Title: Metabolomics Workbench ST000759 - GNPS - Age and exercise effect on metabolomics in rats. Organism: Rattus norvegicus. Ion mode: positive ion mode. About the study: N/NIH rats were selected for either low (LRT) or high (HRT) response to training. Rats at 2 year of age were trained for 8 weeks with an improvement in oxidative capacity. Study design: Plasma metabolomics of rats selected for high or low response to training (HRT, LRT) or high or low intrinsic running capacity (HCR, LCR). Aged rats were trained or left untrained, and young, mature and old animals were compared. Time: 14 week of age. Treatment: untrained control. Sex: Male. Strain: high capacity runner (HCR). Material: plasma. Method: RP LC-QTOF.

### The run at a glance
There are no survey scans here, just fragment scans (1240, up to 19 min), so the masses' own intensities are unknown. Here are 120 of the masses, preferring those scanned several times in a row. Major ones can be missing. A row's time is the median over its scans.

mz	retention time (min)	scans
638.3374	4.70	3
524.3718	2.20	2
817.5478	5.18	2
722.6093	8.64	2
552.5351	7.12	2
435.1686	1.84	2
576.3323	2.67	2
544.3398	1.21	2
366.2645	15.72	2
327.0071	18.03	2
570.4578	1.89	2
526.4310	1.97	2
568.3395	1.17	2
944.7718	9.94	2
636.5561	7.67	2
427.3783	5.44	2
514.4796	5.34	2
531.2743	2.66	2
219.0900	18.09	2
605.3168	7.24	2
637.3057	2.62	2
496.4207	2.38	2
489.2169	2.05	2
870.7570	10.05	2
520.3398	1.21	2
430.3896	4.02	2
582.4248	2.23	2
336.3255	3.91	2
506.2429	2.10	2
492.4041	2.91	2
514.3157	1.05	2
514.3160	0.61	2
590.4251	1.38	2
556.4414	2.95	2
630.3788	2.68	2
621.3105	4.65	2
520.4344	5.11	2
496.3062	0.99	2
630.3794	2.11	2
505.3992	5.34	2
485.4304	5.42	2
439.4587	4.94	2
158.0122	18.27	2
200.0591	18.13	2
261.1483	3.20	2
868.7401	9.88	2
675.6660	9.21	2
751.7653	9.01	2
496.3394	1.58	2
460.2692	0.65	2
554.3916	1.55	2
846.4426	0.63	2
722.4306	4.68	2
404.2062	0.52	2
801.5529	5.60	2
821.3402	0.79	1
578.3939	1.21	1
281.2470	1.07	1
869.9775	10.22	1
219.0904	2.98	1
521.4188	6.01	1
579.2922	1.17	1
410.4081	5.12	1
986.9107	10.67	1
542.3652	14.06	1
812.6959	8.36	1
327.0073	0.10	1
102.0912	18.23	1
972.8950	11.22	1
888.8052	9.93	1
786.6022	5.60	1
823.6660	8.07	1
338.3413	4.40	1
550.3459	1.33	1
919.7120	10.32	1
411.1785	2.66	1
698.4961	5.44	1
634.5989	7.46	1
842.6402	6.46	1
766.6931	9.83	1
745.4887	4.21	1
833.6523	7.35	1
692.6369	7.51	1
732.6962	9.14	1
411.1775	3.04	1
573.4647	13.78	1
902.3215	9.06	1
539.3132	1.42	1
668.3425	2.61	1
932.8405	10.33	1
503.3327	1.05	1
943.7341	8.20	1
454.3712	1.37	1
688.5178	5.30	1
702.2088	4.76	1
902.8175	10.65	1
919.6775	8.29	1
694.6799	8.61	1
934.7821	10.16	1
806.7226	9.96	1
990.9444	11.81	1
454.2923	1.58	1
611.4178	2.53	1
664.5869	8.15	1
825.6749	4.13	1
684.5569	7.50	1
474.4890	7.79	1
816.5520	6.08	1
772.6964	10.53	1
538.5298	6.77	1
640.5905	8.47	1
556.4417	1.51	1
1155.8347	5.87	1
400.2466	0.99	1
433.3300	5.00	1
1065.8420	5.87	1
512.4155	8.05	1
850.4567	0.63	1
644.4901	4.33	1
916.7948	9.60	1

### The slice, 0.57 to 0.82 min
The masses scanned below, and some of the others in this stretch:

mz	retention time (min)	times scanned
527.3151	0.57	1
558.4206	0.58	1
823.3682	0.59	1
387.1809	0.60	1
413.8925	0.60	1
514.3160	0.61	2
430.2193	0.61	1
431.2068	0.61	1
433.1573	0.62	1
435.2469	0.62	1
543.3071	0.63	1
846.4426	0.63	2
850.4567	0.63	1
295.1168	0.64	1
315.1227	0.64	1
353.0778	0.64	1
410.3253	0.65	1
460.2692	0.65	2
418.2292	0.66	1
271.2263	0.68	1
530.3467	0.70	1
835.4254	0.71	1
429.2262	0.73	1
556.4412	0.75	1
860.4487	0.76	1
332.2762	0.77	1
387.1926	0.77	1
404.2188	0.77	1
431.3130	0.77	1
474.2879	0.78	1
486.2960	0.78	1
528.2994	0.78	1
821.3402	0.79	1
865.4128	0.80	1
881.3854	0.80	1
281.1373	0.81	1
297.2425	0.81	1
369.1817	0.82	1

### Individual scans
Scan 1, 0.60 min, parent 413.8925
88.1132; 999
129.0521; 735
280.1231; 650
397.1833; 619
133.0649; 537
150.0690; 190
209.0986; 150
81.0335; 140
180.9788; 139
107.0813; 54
Small ions: 107.0813 C3H11N2O2+, 88.1132 C5H14N+.

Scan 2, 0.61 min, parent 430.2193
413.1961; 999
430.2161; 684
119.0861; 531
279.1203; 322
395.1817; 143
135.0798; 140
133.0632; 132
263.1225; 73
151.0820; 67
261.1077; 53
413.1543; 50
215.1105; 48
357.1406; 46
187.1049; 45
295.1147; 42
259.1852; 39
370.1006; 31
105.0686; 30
Mass differences fit H2O + NH3 to 395.1817. Small ions: 119.0861 C9H11+.

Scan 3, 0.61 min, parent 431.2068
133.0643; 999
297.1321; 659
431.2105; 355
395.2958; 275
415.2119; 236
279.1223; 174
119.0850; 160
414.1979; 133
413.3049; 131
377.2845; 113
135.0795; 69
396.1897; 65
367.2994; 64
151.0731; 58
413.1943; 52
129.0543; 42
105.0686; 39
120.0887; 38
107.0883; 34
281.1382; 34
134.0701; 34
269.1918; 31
Likely formula C24H30O7 ([M+H]+, ion C24H31O7+). A better scan would help confirm this. Estimated probability 0.88.
Assigned peaks: m/z 119.0850 C9H11+; m/z 129.0543 C6H9O3+; m/z 133.0643 C9H9O+; m/z 135.0795 C9H11O+; m/z 279.1223 C15H19O5+; m/z 297.1321 C15H21O6+; m/z 413.1943 C24H29O6+ (loss of H2O); m/z 431.2105 C24H31O7+ precursor

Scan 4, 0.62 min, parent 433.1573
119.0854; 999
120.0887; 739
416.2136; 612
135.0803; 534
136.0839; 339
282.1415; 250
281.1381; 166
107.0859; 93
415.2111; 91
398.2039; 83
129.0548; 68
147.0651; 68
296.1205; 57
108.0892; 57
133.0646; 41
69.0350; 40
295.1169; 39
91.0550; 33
Small ions: 119.0854 C9H11+, 107.0859 C8H11+.

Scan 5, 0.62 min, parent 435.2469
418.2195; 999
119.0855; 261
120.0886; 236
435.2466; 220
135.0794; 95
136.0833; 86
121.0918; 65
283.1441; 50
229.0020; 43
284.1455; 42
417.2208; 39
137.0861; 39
Mass differences fit NH3 to 418.2195. Small ions: 119.0855 C9H11+. Candidate ion formulas, none certain: C21H36N2NaO6+, score 0.27.

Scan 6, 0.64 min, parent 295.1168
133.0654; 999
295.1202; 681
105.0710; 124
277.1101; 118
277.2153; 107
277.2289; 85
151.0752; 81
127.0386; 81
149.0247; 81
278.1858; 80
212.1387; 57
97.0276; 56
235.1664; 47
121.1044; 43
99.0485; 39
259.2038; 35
Mass differences fit C6H10O5 to 133.0654. Small ions: 105.0710 C8H9+.

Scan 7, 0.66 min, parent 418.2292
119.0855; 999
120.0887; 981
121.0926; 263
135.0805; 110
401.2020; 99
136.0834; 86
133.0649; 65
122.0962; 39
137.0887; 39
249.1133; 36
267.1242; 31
Small ions: 119.0855 C9H11+.

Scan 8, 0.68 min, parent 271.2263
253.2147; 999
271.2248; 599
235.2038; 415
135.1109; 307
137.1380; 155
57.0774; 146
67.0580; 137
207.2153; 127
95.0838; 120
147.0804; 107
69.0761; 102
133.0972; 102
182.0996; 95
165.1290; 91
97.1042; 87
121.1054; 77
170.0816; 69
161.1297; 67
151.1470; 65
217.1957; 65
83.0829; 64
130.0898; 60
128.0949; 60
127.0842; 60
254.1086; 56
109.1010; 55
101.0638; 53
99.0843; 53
Likely formula C16H30O3 ([M+H]+, ion C16H31O3+).

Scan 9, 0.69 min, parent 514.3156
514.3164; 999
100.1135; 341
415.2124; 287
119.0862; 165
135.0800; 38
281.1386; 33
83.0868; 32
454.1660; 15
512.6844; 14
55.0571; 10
Small ions: 119.0862 C9H11+, 83.0868 C6H11+.

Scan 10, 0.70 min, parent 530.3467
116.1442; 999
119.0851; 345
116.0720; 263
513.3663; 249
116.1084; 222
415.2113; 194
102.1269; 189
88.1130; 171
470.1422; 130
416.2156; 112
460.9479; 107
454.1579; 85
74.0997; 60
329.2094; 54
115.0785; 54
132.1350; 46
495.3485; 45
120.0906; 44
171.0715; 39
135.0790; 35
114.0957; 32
Small ions: 119.0851 C9H11+, 116.1442 C7H18N+, 102.1269 C6H16N+, 88.1130 C5H14N+.

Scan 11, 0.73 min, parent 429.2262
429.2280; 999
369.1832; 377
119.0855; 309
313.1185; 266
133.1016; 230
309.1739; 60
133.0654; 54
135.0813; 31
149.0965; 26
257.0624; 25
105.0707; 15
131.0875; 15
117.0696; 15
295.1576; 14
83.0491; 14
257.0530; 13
Small ions: 135.0813 C9H11O+, 133.1016 C10H13+, 119.0855 C9H11+.

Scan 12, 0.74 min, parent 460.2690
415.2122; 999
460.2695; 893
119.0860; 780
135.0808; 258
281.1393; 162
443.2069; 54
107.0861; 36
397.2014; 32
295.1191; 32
Best ion formula, uncertain: C26H38NO6+. Estimated probability 0.59.
Assigned peaks: m/z 119.0860 C9H11+; m/z 135.0808 C9H11O+; m/z 281.1393 C15H21O5+; m/z 415.2122 C24H31O6+ (loss of C2H7N); m/z 460.2695 C26H38NO6+ precursor

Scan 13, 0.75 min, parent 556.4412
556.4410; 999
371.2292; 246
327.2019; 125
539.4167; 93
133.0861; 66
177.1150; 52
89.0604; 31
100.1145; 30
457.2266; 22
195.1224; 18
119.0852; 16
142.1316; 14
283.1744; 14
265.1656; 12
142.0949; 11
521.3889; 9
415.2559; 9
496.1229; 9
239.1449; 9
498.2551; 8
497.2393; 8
The ion is C28H62NO9+. Estimated probability 0.99. Likely class: Organooxygen compounds.
Assigned peaks: m/z 89.0604 C4H9O2+; m/z 119.0852 C9H11+; m/z 133.0861 C6H13O3+; m/z 177.1150 C11H15NO+•; m/z 195.1224 C8H19O5+; m/z 265.1656 C12H25O6+; m/z 283.1744 C12H27O7+; m/z 327.2019 C14H31O8+; m/z 371.2292 C16H35O9+; m/z 539.4167 C28H59O9+ (loss of NH3); m/z 556.4410 C28H62NO9+ precursor

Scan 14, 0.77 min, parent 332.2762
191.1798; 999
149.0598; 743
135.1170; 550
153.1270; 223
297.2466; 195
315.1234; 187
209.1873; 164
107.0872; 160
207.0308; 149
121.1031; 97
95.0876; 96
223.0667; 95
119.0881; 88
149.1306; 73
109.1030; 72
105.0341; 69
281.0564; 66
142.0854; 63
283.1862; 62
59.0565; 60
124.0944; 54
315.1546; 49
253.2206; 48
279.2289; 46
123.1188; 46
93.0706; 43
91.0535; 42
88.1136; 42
Likely siloxane background ion. A better scan would help confirm this. Estimated probability 0.73.

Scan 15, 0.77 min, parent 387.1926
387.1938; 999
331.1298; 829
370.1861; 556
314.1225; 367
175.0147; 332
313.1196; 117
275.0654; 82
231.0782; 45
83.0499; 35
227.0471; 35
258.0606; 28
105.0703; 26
Best ion formula, uncertain: C21H27N2O5+. A better scan would help confirm this. Estimated probability 0.69.
Assigned peaks: m/z 83.0499 C5H7O+; m/z 275.0654 C13H11N2O5+; m/z 313.1196 C17H17N2O4+ (loss of C4H10O); m/z 331.1298 C17H19N2O5+ (loss of C4H8); m/z 387.1938 C21H27N2O5+ precursor

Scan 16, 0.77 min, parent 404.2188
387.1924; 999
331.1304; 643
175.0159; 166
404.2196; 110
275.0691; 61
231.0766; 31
Likely metal adduct ion. Estimated probability 0.57.

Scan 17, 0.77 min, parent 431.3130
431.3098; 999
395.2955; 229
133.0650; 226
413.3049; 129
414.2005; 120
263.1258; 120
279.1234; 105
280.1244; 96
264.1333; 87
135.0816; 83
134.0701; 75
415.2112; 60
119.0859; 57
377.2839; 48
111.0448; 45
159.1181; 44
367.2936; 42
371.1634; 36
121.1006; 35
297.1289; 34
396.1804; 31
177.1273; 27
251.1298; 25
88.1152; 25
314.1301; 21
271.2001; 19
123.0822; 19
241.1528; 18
Candidate ion formulas, none certain: C27H43O4+, score 0.63. Under C27H43O4+: peaks explained: 413.3049 C27H41O3+, 395.2955 C27H39O2+, 377.2839 C27H37O+, 177.1273 C12H17O+, 135.0816 C9H11O+, 133.0650 C9H9O+, 121.1006 C9H13+, 119.0859 C9H11+, 111.0448 C6H7O2+.

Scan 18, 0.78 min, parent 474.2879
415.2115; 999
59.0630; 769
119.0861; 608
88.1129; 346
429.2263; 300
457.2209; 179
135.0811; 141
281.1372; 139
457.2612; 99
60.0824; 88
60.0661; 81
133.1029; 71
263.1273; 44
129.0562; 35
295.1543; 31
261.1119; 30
Small ions: 135.0811 C9H11O+, 119.0861 C9H11+, 88.1129 C5H14N+.

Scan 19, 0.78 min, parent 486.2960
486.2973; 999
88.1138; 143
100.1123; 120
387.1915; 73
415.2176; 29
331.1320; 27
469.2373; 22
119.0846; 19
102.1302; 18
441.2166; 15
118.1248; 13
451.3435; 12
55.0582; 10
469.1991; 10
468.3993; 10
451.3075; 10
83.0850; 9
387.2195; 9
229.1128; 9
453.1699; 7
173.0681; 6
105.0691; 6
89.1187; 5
Small ions: 100.1123 C6H14N+, 83.0850 C6H11+.

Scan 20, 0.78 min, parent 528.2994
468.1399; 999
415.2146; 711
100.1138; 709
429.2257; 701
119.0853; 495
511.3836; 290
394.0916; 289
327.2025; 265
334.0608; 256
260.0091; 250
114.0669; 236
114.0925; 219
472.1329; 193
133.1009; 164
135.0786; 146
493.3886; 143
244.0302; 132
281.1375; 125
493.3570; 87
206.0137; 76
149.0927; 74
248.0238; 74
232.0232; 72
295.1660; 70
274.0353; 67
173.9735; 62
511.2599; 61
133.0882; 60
Small ions: 133.1009 C10H13+, 119.0853 C9H11+, 114.0925 C6H12NO+.

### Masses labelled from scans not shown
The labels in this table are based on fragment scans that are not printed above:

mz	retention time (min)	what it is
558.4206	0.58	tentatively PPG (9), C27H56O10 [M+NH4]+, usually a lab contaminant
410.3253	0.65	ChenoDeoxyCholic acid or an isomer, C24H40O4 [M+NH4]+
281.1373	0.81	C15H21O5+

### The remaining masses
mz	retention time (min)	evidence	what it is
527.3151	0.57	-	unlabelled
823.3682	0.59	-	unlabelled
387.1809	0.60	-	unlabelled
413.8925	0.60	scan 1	unlabelled
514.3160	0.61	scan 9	unlabelled
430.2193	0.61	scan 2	unlabelled
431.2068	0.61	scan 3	probably C24H30O7 [M+H]+
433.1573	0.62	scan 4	unlabelled
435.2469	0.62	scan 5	unlabelled
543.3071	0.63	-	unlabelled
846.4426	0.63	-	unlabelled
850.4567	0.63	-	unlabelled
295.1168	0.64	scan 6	unlabelled
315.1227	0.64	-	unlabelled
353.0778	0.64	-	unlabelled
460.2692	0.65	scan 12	tentatively C26H38NO6+
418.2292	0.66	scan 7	unlabelled
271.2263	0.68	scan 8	probably C16H30O3 [M+H]+
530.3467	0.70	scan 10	unlabelled
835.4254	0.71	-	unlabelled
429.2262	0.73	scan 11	unlabelled
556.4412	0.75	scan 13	C28H62NO9+
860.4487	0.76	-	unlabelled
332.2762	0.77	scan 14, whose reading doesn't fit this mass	unlabelled
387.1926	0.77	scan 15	tentatively C21H27N2O5+
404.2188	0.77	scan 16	probably a metal adduct ion
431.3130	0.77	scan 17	unlabelled
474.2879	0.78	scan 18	unlabelled
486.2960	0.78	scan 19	unlabelled
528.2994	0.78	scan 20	unlabelled
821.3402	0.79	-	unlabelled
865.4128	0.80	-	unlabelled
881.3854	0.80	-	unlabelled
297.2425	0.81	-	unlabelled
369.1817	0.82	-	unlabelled